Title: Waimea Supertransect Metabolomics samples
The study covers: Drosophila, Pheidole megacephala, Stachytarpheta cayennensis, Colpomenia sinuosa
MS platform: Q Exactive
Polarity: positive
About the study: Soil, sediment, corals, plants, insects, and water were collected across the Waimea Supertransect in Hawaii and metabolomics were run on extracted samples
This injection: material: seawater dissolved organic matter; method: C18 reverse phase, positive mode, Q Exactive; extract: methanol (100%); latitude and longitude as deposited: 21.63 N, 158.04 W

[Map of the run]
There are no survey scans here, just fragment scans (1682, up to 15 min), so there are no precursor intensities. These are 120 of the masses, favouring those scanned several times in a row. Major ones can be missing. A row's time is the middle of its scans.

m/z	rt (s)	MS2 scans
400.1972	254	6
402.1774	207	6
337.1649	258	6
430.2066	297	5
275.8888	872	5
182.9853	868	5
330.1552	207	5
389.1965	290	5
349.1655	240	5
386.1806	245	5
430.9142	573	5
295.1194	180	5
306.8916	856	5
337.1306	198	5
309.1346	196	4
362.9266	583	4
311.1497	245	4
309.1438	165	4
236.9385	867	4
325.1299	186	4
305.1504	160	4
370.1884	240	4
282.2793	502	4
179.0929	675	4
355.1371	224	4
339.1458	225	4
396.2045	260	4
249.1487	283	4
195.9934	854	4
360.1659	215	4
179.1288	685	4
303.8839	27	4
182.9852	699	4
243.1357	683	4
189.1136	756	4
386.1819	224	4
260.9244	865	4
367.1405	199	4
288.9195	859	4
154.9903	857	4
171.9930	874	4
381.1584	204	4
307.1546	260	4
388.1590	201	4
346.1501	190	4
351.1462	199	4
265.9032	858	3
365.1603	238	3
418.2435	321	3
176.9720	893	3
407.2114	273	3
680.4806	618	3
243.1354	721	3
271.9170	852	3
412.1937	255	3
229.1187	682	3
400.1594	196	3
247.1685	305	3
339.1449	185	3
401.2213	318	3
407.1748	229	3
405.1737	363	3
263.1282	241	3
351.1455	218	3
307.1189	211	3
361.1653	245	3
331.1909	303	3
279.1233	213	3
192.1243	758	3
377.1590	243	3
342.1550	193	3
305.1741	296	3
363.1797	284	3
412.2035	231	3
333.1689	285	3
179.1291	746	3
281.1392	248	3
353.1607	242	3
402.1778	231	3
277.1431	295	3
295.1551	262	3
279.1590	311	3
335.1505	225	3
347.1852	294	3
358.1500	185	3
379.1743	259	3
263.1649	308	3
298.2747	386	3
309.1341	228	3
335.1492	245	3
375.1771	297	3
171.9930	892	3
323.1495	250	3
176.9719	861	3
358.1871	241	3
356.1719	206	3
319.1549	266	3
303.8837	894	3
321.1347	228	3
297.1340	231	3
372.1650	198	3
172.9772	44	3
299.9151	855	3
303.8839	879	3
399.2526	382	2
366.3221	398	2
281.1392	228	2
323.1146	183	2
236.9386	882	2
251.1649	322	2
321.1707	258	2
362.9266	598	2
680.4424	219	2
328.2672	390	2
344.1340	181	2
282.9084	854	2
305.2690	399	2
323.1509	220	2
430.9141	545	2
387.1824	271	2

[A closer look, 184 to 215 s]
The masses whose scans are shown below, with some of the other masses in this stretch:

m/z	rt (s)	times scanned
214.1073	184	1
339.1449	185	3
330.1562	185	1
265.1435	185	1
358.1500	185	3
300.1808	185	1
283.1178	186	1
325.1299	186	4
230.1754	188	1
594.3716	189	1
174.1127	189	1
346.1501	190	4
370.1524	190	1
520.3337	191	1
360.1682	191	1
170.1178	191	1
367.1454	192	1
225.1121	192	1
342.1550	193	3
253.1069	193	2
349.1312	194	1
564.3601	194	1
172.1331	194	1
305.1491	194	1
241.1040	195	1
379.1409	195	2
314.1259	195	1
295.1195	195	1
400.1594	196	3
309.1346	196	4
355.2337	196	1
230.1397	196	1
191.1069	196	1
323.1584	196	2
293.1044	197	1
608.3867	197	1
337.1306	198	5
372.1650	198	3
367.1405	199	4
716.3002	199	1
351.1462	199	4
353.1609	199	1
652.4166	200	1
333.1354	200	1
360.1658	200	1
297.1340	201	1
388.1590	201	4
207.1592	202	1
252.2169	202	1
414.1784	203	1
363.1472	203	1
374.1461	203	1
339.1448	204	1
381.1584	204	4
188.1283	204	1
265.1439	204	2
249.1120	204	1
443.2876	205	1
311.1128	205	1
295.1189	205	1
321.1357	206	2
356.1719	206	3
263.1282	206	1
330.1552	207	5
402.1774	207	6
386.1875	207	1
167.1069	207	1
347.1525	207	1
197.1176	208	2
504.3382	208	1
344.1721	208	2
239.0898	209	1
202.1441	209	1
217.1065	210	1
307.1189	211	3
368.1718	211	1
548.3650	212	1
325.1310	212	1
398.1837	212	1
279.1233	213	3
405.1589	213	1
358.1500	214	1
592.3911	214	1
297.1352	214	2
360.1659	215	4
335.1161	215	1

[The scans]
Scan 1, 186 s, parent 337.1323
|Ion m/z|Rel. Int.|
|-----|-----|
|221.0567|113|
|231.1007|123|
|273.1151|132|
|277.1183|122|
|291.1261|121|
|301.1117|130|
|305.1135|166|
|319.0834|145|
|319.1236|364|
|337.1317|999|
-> Losses from the precursor: H2O to 319.1236, 2 H2O to 301.1117. Formula: undetermined. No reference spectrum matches.

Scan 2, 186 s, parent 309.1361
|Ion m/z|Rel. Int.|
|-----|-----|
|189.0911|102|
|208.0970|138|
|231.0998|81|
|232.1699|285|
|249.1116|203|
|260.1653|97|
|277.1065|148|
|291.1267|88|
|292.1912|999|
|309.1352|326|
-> Ion formula probably C16H21O6+. Much of the strong signal is not assigned to this ion.

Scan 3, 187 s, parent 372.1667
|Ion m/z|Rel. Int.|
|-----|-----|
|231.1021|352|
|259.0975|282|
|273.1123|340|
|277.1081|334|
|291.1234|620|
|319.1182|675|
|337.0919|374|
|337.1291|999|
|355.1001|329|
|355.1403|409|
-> C17H26NO8+; most likely C17H22O8 as [M+NH4]+. No structure assigned.
Assigned peaks: 355.1403 C17H23O8+ (loss of NH3); 337.1291 C17H21O7+ (loss of H2O + NH3); 319.1182 C17H19O6+ (loss of 2 H2O + NH3); 291.1234 C16H19O5+; 277.1081 C15H17O5+; 273.1123 C16H17O4+; 259.0975 C15H15O4+; 231.1021 C14H15O3+

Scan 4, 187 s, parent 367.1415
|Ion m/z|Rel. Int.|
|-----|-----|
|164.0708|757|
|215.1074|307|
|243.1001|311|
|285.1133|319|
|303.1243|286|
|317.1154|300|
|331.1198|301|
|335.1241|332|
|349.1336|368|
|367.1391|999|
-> C18H23O8+; most likely C18H22O8 as [M+H]+. No structure assigned. A better scan would help confirm this.
Candidates for C18H22O8 [M+H]+, with the chance of each: CC(O)C1OC(=O)CC2=C1C(O)C1OC(=O)C3(C)C(O)C4OC4C2(C)C13, p=8%; CC(O)c1oc(=O)cc2c1CC1OC(=O)C3(C)C(O)C(O)C(O)C2(C)C13 (in silico), p=3%; other, p=89%
Assigned peaks: 367.1391 C18H23O8+ (precursor); 331.1198 C18H19O6+ (loss of 2 H2O); 303.1243 C17H19O5+ (loss of CH2O2 + H2O); 285.1133 C17H17O4+; 215.1074 C14H15O2+ (loss of C4H8O6)

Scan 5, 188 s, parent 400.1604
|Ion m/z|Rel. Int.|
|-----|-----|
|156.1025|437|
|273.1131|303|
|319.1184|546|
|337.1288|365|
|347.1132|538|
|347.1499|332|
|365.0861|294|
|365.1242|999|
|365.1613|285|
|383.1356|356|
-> The ion is C18H26NO9+.
Assigned peaks: 383.1356 C18H23O9+ (loss of NH3); 365.1242 C18H21O8+ (loss of H2O + NH3); 347.1132 C18H19O7+ (loss of 2 H2O + NH3); 337.1288 C17H21O7+ (loss of CH5NO2); 319.1184 C17H19O6+; 273.1131 C16H17O4+; 156.1025 C8H14NO2+

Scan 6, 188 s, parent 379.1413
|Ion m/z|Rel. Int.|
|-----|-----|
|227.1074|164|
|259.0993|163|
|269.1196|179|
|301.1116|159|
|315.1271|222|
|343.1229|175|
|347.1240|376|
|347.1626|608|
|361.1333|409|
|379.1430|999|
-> Ion formula probably C19H23O8+. A better scan would help confirm this.

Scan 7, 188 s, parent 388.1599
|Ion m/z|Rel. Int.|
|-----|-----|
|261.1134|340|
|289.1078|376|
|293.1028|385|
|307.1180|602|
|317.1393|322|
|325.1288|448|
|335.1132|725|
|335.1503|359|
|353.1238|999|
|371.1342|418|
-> C17H26NO9+; most likely C17H22O9 as [M+NH4]+. No structure assigned.
Assigned peaks: 371.1342 C17H23O9+ (loss of NH3); 353.1238 C17H21O8+ (loss of H2O + NH3); 335.1132 C17H19O7+ (loss of 2 H2O + NH3); 325.1288 C16H21O7+ (loss of CH5NO2); 307.1180 C16H19O6+; 293.1028 C15H17O6+; 289.1078 C16H17O5+; 261.1134 C15H17O4+

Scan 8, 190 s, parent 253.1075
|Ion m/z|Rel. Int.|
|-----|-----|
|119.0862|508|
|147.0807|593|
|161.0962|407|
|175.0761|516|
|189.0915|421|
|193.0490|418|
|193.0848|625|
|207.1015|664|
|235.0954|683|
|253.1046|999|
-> Losses from the precursor: CH2O2 + H2O to 189.0915. Low-mass fragments fit 119.0862 C9H11+. Formula: undetermined. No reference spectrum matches.

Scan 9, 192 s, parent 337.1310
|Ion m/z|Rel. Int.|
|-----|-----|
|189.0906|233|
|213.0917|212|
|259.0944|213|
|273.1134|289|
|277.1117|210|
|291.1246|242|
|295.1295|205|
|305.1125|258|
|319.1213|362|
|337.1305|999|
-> Appears at about the same time as scan 3, and together they fit one molecule, C17H22O8, as [M+NH4]+ there and [M+H-H2O]+ here. The ion is then C17H21O7+.
Assigned peaks: 337.1305 C17H21O7+ (precursor); 291.1246 C16H19O5+ (loss of CH2O2); 273.1134 C16H17O4+ (loss of CH2O2 + H2O); 213.0917 C14H13O2+ (loss of C3H8O5)

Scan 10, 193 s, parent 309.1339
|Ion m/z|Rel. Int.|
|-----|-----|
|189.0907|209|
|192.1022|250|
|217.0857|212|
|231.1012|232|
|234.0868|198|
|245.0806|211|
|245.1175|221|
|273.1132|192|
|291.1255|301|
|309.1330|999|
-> C16H21O6+; most likely C16H20O6 as [M+H]+. No structure assigned.
Candidates for C16H20O6 [M+H]+, with the chance of each: Cornexistin, CC=C1CC2=C(C(=O)OC2=O)C(CCC)C(O)C(=O)CC1O, p=12%; other, p=88%
Assigned peaks: 309.1330 C16H21O6+ (precursor); 291.1255 C16H19O5+ (loss of H2O); 273.1132 C16H17O4+ (loss of 2 H2O); 245.1175 C15H17O3+ (loss of CH2O2 + H2O); 245.0806 C14H13O4+; 217.0857 C13H13O3+ (loss of C3H8O3)

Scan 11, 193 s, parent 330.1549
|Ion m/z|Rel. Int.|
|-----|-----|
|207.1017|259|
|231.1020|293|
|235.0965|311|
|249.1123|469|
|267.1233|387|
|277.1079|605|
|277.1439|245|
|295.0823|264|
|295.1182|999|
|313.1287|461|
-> C15H24NO7+; most likely C15H20O7 as [M+NH4]+. No structure assigned.
Assigned peaks: 313.1287 C15H21O7+ (loss of NH3); 295.1182 C15H19O6+ (loss of H2O + NH3); 277.1079 C15H17O5+ (loss of 2 H2O + NH3); 267.1233 C14H19O5+ (loss of CH5NO2); 249.1123 C14H17O4+; 235.0965 C13H15O4+; 231.1020 C14H15O3+; 207.1017 C12H15O3+ (loss of C3H9NO4)

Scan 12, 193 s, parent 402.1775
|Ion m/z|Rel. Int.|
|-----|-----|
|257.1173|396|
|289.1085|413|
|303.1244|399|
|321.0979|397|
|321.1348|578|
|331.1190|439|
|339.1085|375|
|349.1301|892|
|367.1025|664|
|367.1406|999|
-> C18H28NO9+; most likely C18H24O9 as [M+NH4]+. No structure assigned.
Assigned peaks: 367.1406 C18H23O8+ (loss of H2O + NH3); 349.1301 C18H21O7+ (loss of 2 H2O + NH3); 339.1085 C16H19O8+; 331.1190 C18H19O6+; 321.1348 C17H21O6+; 321.0979 C16H17O7+; 303.1244 C17H19O5+; 289.1085 C16H17O5+; 257.1173 C16H17O3+

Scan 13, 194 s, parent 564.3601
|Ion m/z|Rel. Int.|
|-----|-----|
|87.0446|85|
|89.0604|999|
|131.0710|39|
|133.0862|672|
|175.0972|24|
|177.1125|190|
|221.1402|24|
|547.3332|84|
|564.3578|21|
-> Neutral formula C24H50O13 ([M+NH4]+); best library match dodecaethylene glycol, SMILES OCCOCCOCCOCCOCCOCCOCCOCCOCCOCCOCCOCCO. No standard was run, so an isomer is possible.
Assigned peaks: 564.3578 C24H54NO13+ (precursor); 547.3332 C24H51O13+ (loss of NH3); 221.1402 C10H21O5+; 177.1125 C8H17O4+; 175.0972 C8H15O4+; 133.0862 C6H13O3+; 131.0710 C6H11O3+; 89.0604 C4H9O2+; 87.0446 C4H7O2+

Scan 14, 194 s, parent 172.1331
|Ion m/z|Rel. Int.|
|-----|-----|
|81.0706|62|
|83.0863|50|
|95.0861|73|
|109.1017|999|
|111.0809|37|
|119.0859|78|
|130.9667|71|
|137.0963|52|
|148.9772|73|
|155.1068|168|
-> C9H18NO2+; most likely C9H14O2 as [M+NH4]+. No structure assigned.
Assigned peaks: 155.1068 C9H15O2+ (loss of NH3); 137.0963 C9H13O+ (loss of H2O + NH3); 119.0859 C9H11+ (loss of 2 H2O + NH3); 109.1017 C8H13+ (loss of CH5NO2); 95.0861 C7H11+ (loss of C2H7NO2); 83.0863 C6H11+ (loss of C3H7NO2); 81.0706 C6H9+ (loss of C3H9NO2)

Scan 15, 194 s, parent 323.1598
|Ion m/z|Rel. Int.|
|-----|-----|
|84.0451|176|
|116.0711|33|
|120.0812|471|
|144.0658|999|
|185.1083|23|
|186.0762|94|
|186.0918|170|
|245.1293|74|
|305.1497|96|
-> C16H23N2O5+; most likely C16H22N2O5 as [M+H]+. No structure assigned. A better scan would help confirm this.
Assigned peaks: 305.1497 C16H21N2O4+ (loss of H2O); 245.1293 C14H17N2O2+ (loss of C2H6O3); 186.0918 C12H12NO+ (loss of C4H11NO4); 186.0762 C8H12NO4+ (loss of C8H11NO); 144.0658 C6H10NO3+ (loss of C10H13NO2); 120.0812 C8H10N+; 84.0451 C4H6NO+

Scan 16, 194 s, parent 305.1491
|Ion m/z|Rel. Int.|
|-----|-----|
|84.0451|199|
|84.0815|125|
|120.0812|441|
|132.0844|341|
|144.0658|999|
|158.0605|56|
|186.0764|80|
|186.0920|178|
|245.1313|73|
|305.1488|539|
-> Elutes with scan 15, and the two masses fit one molecule, C16H22N2O5, as [M+H]+ there and [M+H-H2O]+ here. So this ion is probably C16H21N2O4+.
Assigned peaks: 305.1488 C16H21N2O4+ (precursor); 186.0920 C12H12NO+ (loss of C4H9NO3); 186.0764 C8H12NO4+ (loss of C8H9N); 158.0605 C10H8NO+ (loss of C6H13NO3); 144.0658 C6H10NO3+ (loss of C10H11NO); 120.0812 C8H10N+ (loss of C8H11NO4); 84.0815 C5H10N+; 84.0451 C4H6NO+

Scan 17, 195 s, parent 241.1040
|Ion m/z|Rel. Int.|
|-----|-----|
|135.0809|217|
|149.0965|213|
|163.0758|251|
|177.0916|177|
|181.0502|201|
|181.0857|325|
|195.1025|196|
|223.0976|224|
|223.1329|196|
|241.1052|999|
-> Ion formula probably C10H18NaO5+. This ion alone may not settle the call.
Assigned peaks: 241.1052 C10H18NaO5+ (precursor); 181.0857 C10H13O3+; 163.0758 C10H11O2+; 149.0965 C10H13O+; 135.0809 C9H11O+

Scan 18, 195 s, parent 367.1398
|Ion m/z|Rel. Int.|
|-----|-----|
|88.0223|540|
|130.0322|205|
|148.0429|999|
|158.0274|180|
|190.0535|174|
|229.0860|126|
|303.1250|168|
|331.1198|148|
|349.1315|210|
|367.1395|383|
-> The ion is C18H23O8+. A better scan would help confirm this. Much of the strong signal is not assigned to this ion.

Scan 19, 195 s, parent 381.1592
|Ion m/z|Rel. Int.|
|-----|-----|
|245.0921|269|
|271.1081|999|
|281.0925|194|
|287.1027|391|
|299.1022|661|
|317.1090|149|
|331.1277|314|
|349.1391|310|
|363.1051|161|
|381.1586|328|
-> Formula: undetermined. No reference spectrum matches.

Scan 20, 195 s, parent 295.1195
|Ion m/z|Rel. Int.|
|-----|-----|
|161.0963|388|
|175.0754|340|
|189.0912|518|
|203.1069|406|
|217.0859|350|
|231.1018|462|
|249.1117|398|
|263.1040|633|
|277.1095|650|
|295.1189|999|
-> Ion formula probably C15H19O6+.
Assigned peaks: 295.1189 C15H19O6+ (precursor); 277.1095 C15H17O5+ (loss of H2O); 231.1018 C14H15O3+ (loss of CH2O2 + H2O); 217.0859 C13H13O3+ (loss of C2H6O3); 203.1069 C13H15O2+ (loss of C2H4O4); 189.0912 C12H13O2+ (loss of C3H6O4); 175.0754 C11H11O2+ (loss of C4H8O4); 161.0963 C11H13O+ (loss of C4H6O5)

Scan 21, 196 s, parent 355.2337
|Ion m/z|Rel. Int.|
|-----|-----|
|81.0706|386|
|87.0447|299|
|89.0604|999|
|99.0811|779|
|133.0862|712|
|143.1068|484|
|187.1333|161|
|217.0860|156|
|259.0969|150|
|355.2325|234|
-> C16H35O8+; most likely C16H34O8 as [M+H]+. No structure assigned.
Assigned peaks: 355.2325 C16H35O8+ (precursor); 187.1333 C10H19O3+; 143.1068 C8H15O2+; 133.0862 C6H13O3+; 99.0811 C6H11O+; 89.0604 C4H9O2+; 87.0447 C4H7O2+; 81.0706 C6H9+

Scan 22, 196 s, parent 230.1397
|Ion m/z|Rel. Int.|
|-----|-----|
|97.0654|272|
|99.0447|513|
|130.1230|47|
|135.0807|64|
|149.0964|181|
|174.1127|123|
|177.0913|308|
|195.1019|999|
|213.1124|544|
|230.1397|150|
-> C11H20NO4+; most likely C11H16O4 as [M+NH4]+. No structure assigned. Class: Lactones.
Candidates for C11H16O4 [M+NH4]+, with the chance of each: 1-(2-methyl-5-oxooxolan-2-yl)hexane-2,5-dione, CC(=O)CCC(=O)CC1(C)CCC(=O)O1, p=44%; 5-(3-oxobutyl)-5-(2-oxopropyl)oxolan-2-one, CC(=O)CCC1(CC(C)=O)CCC(=O)O1, p=14%; C=C1CC(C(C)=O)C(C)(CCC(=O)O)O1, p=5%; 4-[(2-methyl-5-oxooxolan-2-yl)methyl]pent-4-enoic acid, C=C(CCC(=O)O)CC1(C)CCC(=O)O1, p=4%; other, p=33%
Assigned peaks: 230.1397 C11H20NO4+ (precursor); 213.1124 C11H17O4+ (loss of NH3); 195.1019 C11H15O3+ (loss of H2O + NH3); 177.0913 C11H13O2+ (loss of 2 H2O + NH3); 174.1127 C8H16NO3+ (loss of C3H4O); 149.0964 C10H13O+; 135.0807 C9H11O+; 99.0447 C5H7O2+ (loss of C6H13NO2); 97.0654 C6H9O+ (loss of C5H11NO3)

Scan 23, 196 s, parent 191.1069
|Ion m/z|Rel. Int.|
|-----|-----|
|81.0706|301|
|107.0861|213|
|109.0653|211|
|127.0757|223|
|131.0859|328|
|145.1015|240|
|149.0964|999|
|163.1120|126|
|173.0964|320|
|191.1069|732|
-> The ion is C12H15O2+.
Assigned peaks: 191.1069 C12H15O2+ (precursor); 173.0964 C12H13O+ (loss of H2O); 163.1120 C11H15O+ (loss of CO); 149.0964 C10H13O+ (loss of C2H2O); 145.1015 C11H13+ (loss of CH2O2); 131.0859 C10H11+ (loss of C2H4O2); 127.0757 C7H11O2+ (loss of C5H4); 109.0653 C7H9O+ (loss of C5H6O); 107.0861 C8H11+ (loss of C4H4O2); 81.0706 C6H9+ (loss of C6H6O2)

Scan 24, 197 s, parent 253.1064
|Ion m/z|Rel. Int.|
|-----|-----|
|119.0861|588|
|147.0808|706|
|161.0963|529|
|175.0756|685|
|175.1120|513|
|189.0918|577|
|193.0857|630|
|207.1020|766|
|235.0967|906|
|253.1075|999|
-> The ion is C13H17O5+.
Assigned peaks: 253.1075 C13H17O5+ (precursor); 235.0967 C13H15O4+ (loss of H2O); 207.1020 C12H15O3+ (loss of CH2O2); 193.0857 C11H13O3+ (loss of C2H4O2); 189.0918 C12H13O2+ (loss of CH2O2 + H2O); 175.1120 C12H15O+ (loss of CH2O4); 175.0756 C11H11O2+ (loss of C2H6O3); 161.0963 C11H13O+ (loss of C2H4O4); 147.0808 C10H11O+ (loss of C3H6O4); 119.0861 C9H11+ (loss of C4H6O5)

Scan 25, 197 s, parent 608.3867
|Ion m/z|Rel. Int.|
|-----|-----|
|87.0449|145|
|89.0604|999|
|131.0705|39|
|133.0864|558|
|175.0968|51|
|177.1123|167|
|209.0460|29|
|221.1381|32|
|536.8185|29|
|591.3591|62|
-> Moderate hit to HO-PEG13-OH, O(CCO)CCOCCOCCOCCOCCOCCOCCOCCOCCOCCOCCOCCO; C26H54O14 as [M+NH4]+. The formula is firmer than the structure.
Assigned peaks: 221.1381 C10H21O5+; 177.1123 C8H17O4+; 133.0864 C6H13O3+; 89.0604 C4H9O2+; 87.0449 C4H7O2+

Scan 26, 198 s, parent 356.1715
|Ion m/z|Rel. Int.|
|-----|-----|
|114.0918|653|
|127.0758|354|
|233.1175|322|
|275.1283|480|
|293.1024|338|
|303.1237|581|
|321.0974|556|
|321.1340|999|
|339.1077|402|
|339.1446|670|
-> The ion is C17H26NO7+.
Assigned peaks: 339.1446 C17H23O7+ (loss of NH3); 321.1340 C17H21O6+ (loss of H2O + NH3); 303.1237 C17H19O5+ (loss of 2 H2O + NH3); 293.1024 C15H17O6+; 275.1283 C16H19O4+; 233.1175 C14H17O3+ (loss of C3H9NO4); 127.0758 C7H11O2+

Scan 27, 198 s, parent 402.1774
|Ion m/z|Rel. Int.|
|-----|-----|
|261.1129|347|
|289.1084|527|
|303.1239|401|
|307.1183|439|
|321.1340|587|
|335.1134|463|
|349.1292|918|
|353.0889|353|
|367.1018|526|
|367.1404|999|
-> Reads as calcium adduct ion (CaC17H32NO7+).

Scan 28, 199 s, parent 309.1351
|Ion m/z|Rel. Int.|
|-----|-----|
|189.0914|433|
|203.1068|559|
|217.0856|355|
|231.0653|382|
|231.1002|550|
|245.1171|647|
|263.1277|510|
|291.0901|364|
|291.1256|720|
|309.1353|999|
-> C16H21O6+; most likely C16H20O6 as [M+H]+. No structure assigned.
Assigned peaks: 309.1353 C16H21O6+ (precursor); 291.1256 C16H19O5+ (loss of H2O); 263.1277 C15H19O4+ (loss of CH2O2); 245.1171 C15H17O3+ (loss of CH2O2 + H2O); 231.0653 C13H11O4+; 217.0856 C13H13O3+ (loss of C3H8O3); 203.1068 C13H15O2+ (loss of C3H6O4); 189.0914 C12H13O2+ (loss of C4H8O4)

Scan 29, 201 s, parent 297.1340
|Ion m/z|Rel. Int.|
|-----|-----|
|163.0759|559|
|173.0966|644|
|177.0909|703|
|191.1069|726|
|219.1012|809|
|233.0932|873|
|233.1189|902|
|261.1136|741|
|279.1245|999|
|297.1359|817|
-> C15H21O6+; most likely C15H20O6 as [M+H]+. No structure assigned.
Assigned peaks: 297.1359 C15H21O6+ (precursor); 279.1245 C15H19O5+ (loss of H2O); 261.1136 C15H17O4+ (loss of 2 H2O); 233.1189 C14H17O3+ (loss of CH2O2 + H2O); 191.1069 C12H15O2+ (loss of C3H6O4); 177.0909 C11H13O2+ (loss of C4H8O4); 173.0966 C12H13O+ (loss of C3H8O5); 163.0759 C10H11O2+ (loss of C5H10O4)

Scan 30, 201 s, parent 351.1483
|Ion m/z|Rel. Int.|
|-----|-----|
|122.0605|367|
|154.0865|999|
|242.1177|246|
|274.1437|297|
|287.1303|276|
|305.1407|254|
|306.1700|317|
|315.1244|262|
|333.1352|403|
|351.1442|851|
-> Formula: undetermined. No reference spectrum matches.

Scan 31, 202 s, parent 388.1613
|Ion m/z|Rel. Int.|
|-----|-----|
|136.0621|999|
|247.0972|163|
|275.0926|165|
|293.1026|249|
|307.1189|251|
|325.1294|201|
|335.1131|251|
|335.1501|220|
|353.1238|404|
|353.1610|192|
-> C17H26NO9+; most likely C17H22O9 as [M+NH4]+. No structure assigned.
Assigned peaks: 353.1238 C17H21O8+ (loss of H2O + NH3); 335.1131 C17H19O7+ (loss of 2 H2O + NH3); 325.1294 C16H21O7+ (loss of CH5NO2); 307.1189 C16H19O6+; 293.1026 C15H17O6+; 275.0926 C15H15O5+; 247.0972 C14H15O4+

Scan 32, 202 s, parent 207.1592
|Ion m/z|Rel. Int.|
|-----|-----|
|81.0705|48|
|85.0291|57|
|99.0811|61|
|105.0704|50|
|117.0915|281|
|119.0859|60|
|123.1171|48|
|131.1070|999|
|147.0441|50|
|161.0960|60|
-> C10H23O4+; most likely C10H22O4 as [M+H]+. No structure assigned.
Assigned peaks: 131.1070 C7H15O2+ (loss of C3H8O2); 123.1171 C9H15+; 119.0859 C9H11+; 117.0915 C6H13O2+ (loss of C4H10O2); 105.0704 C8H9+; 99.0811 C6H11O+; 85.0291 C4H5O2+; 81.0705 C6H9+

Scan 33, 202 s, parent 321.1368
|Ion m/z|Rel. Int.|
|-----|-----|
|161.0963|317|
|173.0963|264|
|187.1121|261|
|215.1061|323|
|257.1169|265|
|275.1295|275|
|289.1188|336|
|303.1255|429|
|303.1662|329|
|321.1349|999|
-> Reads as calcium adduct ion (CaC14H26O4Na+).

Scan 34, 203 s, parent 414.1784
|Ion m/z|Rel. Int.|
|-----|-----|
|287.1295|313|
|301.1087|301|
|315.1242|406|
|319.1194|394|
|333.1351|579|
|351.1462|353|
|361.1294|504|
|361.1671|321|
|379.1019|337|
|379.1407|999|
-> Likely metal adduct ion.

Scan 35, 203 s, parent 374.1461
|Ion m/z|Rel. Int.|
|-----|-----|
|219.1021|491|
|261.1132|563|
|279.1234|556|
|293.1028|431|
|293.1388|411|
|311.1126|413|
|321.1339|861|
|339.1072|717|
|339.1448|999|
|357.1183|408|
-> C16H24NO9+; most likely C16H20O9 as [M+NH4]+. No structure assigned.
Assigned peaks: 357.1183 C16H21O9+ (loss of NH3); 339.1072 C16H19O8+ (loss of H2O + NH3); 311.1126 C15H19O7+ (loss of CH5NO2); 293.1028 C15H17O6+; 279.1234 C15H19O5+ (loss of CH5NO4); 261.1132 C15H17O4+; 219.1021 C13H15O3+ (loss of C3H9NO6)

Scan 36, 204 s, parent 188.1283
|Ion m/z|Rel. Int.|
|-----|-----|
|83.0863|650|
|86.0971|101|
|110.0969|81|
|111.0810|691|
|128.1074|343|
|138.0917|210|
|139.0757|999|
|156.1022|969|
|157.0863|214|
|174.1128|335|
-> C9H18NO3+; most likely C9H17NO3 as [M+H]+. No structure assigned.
Candidates for C9H17NO3 [M+H]+, with the chance of each: methyl 8-amino-8-oxooctanoate, COC(=O)CCCCCCC(N)=O, p=35%; 9-amino-9-oxononanoic acid, NC(=O)CCCCCCCC(=O)O, p=4%; other, p=61%
Assigned peaks: 174.1128 C8H16NO3+ (loss of CH2); 157.0863 C8H13O3+ (loss of CH5N); 156.1022 C8H14NO2+ (loss of CH4O); 139.0757 C8H11O2+; 138.0917 C8H12NO+; 128.1074 C7H14NO+ (loss of C2H4O2); 111.0810 C7H11O+ (loss of C2H7NO2); 110.0969 C7H12N+ (loss of C2H6O3); 86.0971 C5H12N+ (loss of C4H6O3); 83.0863 C6H11+ (loss of C3H7NO3)

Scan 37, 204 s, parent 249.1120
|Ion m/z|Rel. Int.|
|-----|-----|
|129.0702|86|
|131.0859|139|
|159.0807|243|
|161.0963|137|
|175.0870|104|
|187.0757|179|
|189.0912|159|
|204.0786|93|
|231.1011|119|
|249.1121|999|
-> The ion is C14H17O4+.
Assigned peaks: 249.1121 C14H17O4+ (precursor); 204.0786 C12H12O3+•; 189.0912 C12H13O2+ (loss of C2H4O2); 187.0757 C12H11O2+ (loss of C2H6O2); 161.0963 C11H13O+ (loss of C3H4O3); 159.0807 C11H11O+ (loss of C3H6O3); 131.0859 C10H11+ (loss of C4H6O4); 129.0702 C10H9+ (loss of C4H8O4)

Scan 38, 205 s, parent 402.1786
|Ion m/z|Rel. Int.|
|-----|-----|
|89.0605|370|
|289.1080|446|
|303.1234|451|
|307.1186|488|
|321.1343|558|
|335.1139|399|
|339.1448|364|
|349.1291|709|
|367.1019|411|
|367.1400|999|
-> Reads as calcium adduct ion (CaC17H32NO7+).

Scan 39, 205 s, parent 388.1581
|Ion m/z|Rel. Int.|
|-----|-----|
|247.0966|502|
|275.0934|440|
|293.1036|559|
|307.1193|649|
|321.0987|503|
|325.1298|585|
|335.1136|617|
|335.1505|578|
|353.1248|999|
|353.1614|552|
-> C17H26NO9+; most likely C17H22O9 as [M+NH4]+. No structure assigned. A better scan would help confirm this.
Assigned peaks: 353.1248 C17H21O8+ (loss of H2O + NH3); 335.1136 C17H19O7+ (loss of 2 H2O + NH3); 325.1298 C16H21O7+ (loss of CH5NO2); 321.0987 C16H17O7+; 307.1193 C16H19O6+; 293.1036 C15H17O6+; 275.0934 C15H15O5+; 247.0966 C14H15O4+

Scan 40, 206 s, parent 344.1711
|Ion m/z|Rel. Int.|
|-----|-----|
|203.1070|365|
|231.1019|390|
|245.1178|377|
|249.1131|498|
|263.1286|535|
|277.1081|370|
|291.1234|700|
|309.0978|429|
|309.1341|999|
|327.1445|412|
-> C16H26NO7+; most likely C16H22O7 as [M+NH4]+. No structure assigned.
Assigned peaks: 327.1445 C16H23O7+ (loss of NH3); 309.1341 C16H21O6+ (loss of H2O + NH3); 291.1234 C16H19O5+ (loss of 2 H2O + NH3); 277.1081 C15H17O5+; 263.1286 C15H19O4+; 249.1131 C14H17O4+; 245.1178 C15H17O3+; 231.1019 C14H15O3+; 203.1070 C13H15O2+

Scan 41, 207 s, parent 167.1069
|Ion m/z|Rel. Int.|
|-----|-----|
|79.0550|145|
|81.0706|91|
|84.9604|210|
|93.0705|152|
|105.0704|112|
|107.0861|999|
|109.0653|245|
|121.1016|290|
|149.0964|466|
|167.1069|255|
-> The ion is C10H15O2+.
Assigned peaks: 167.1069 C10H15O2+ (precursor); 149.0964 C10H13O+ (loss of H2O); 121.1016 C9H13+ (loss of CH2O2); 109.0653 C7H9O+ (loss of C3H6O); 107.0861 C8H11+ (loss of C2H4O2); 105.0704 C8H9+ (loss of C2H6O2); 93.0705 C7H9+ (loss of C3H6O2); 81.0706 C6H9+ (loss of C4H6O2); 79.0550 C6H7+ (loss of C4H8O2)

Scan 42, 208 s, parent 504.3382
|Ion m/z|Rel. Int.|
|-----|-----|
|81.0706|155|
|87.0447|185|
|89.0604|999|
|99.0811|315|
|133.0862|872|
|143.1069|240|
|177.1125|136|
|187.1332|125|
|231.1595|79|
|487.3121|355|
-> C22H50NO11+; most likely C22H46O11 as [M+NH4]+. No structure assigned.
Assigned peaks: 487.3121 C22H47O11+ (loss of NH3); 231.1595 C12H23O4+; 187.1332 C10H19O3+; 177.1125 C8H17O4+; 143.1069 C8H15O2+; 133.0862 C6H13O3+; 99.0811 C6H11O+; 89.0604 C4H9O2+; 87.0447 C4H7O2+; 81.0706 C6H9+

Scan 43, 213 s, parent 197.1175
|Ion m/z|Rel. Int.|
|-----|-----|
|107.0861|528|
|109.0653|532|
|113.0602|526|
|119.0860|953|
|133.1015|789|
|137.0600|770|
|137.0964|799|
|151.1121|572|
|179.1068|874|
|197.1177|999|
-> The ion is C11H17O3+.
Assigned peaks: 197.1177 C11H17O3+ (precursor); 179.1068 C11H15O2+ (loss of H2O); 151.1121 C10H15O+ (loss of CH2O2); 137.0964 C9H13O+ (loss of C2H4O2); 137.0600 C8H9O2+ (loss of C3H8O); 133.1015 C10H13+ (loss of CH2O2 + H2O); 119.0860 C9H11+ (loss of C2H6O3); 113.0602 C6H9O2+ (loss of C5H8O); 109.0653 C7H9O+ (loss of C4H8O2); 107.0861 C8H11+ (loss of C3H6O3)

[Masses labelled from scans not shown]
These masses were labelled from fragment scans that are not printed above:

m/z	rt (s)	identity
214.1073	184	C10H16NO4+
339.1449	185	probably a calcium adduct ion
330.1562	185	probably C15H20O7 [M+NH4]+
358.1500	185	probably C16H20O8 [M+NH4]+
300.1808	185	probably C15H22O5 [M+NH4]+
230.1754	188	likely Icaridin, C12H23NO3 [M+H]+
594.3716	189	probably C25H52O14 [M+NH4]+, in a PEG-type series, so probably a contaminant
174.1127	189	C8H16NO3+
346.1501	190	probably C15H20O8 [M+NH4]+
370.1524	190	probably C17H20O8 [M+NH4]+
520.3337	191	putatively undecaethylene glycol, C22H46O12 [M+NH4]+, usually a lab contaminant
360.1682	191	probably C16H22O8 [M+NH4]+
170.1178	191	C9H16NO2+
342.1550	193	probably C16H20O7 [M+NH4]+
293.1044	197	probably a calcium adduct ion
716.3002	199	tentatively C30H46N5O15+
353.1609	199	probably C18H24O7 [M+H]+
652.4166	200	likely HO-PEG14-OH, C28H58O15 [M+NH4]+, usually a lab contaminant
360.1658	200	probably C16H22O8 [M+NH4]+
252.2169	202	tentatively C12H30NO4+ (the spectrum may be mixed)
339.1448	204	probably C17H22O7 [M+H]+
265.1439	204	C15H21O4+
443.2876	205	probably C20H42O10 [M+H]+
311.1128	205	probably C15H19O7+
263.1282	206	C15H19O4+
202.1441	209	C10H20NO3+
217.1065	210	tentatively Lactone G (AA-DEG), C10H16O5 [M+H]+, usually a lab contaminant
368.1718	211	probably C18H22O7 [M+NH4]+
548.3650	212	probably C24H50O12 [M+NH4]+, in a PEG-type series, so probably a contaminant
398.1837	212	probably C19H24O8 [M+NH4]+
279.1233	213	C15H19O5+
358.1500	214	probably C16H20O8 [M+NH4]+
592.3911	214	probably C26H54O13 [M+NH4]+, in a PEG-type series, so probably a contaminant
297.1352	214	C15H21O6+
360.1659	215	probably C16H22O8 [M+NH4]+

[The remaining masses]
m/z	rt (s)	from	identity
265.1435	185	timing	probably [M+H-H2O]+ of the molecule that gives 300.1808 (C15H22O5)
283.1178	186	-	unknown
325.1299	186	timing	probably [M+H-H2O]+ of the molecule that gives 360.1682 (C16H22O8)
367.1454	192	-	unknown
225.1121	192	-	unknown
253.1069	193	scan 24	C13H17O5+
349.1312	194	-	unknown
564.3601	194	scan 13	putatively dodecaethylene glycol, C24H50O13 [M+NH4]+, usually a lab contaminant
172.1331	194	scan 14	probably C9H14O2 [M+NH4]+
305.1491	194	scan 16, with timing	probably [M+H-H2O]+ of the molecule that gives 323.1584 (C16H22N2O5)
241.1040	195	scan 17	tentatively C10H18NaO5+
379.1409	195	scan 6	tentatively C19H23O8+
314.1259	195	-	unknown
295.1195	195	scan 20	tentatively C15H19O6+
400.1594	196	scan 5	C18H26NO9+
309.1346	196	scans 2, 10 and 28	probably C16H20O6 [M+H]+
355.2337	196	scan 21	probably C16H34O8 [M+H]+
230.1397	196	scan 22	probably C11H16O4 [M+NH4]+
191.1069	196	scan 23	C12H15O2+
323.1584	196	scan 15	probably C16H22N2O5 [M+H]+
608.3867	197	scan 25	tentatively HO-PEG13-OH or an isomer, C26H54O14 [M+NH4]+, usually a lab contaminant
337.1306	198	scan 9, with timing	probably [M+H-H2O]+ of the molecule that gives 372.1650 (C17H22O8)
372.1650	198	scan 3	probably C17H22O8 [M+NH4]+
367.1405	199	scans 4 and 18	probably C18H22O8 [M+H]+
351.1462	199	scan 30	unknown
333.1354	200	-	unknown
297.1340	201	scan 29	probably C15H20O6 [M+H]+
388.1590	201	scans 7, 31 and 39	probably C17H22O9 [M+NH4]+
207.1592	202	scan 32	probably C10H22O4 [M+H]+
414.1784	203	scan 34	probably a metal adduct ion
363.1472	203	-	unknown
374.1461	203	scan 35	probably C16H20O9 [M+NH4]+
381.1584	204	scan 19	unknown
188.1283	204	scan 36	probably C9H17NO3 [M+H]+
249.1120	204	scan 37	C14H17O4+
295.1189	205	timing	probably [M+H-H2O]+ of the molecule that gives 330.1552 (C15H20O7)
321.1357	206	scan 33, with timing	probably [M+H-H2O]+ of the molecule that gives 339.1448 (C17H22O7)
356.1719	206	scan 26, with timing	probably [M+NH4]+ of the molecule that gives 339.1448 (C17H22O7)
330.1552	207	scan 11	probably C15H20O7 [M+NH4]+
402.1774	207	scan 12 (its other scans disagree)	probably C18H24O9 [M+NH4]+
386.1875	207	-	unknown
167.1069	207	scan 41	C10H15O2+
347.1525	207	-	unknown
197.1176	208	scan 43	C11H17O3+
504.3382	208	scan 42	probably C22H46O11 [M+NH4]+, in a PEG-type series, so probably a contaminant
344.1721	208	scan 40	probably C16H22O7 [M+NH4]+
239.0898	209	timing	probably [M+Na]+ of the molecule that gives 217.1065 (tentatively Lactone G (AA-DEG)), usually a lab contaminant
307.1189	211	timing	probably [M+H-2H2O]+ of the molecule that gives 360.1659 (C16H22O8)
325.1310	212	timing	probably [M+H-H2O]+ of the molecule that gives 360.1659 (C16H22O8)
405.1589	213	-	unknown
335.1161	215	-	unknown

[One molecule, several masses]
- At 185 s, 2 masses probably come from one molecule, C15H22O5: 300.1808 [M+NH4]+ and 265.1435 [M+H-H2O]+.
- At 191 s, 2 masses probably come from one molecule, C16H22O8: 360.1682 [M+NH4]+ and 325.1299 [M+H-H2O]+.
- At 196 s, 2 masses probably come from one molecule, C16H22N2O5: 323.1584 [M+H]+ and 305.1491 [M+H-H2O]+.
- At 198 s, 2 masses probably come from one molecule, C17H22O8: 372.1650 [M+NH4]+ and 337.1306 [M+H-H2O]+.
- At 204 s, 3 masses probably come from one molecule, C17H22O7: 339.1448 [M+H]+, 356.1719 [M+NH4]+ and 321.1357 [M+H-H2O]+.
- At 207 s, 2 masses probably come from one molecule, C15H20O7: 330.1552 [M+NH4]+ and 295.1189 [M+H-H2O]+.
- At 210 s, 2 masses probably come from one molecule, tentatively Lactone G (AA-DEG) (C10H16O5), usually a lab contaminant: 217.1065 [M+H]+ and 239.0898 [M+Na]+.
- At 215 s, 3 masses probably come from one molecule, C16H22O8: 360.1659 [M+NH4]+, 325.1310 [M+H-H2O]+ and 307.1189 [M+H-2H2O]+.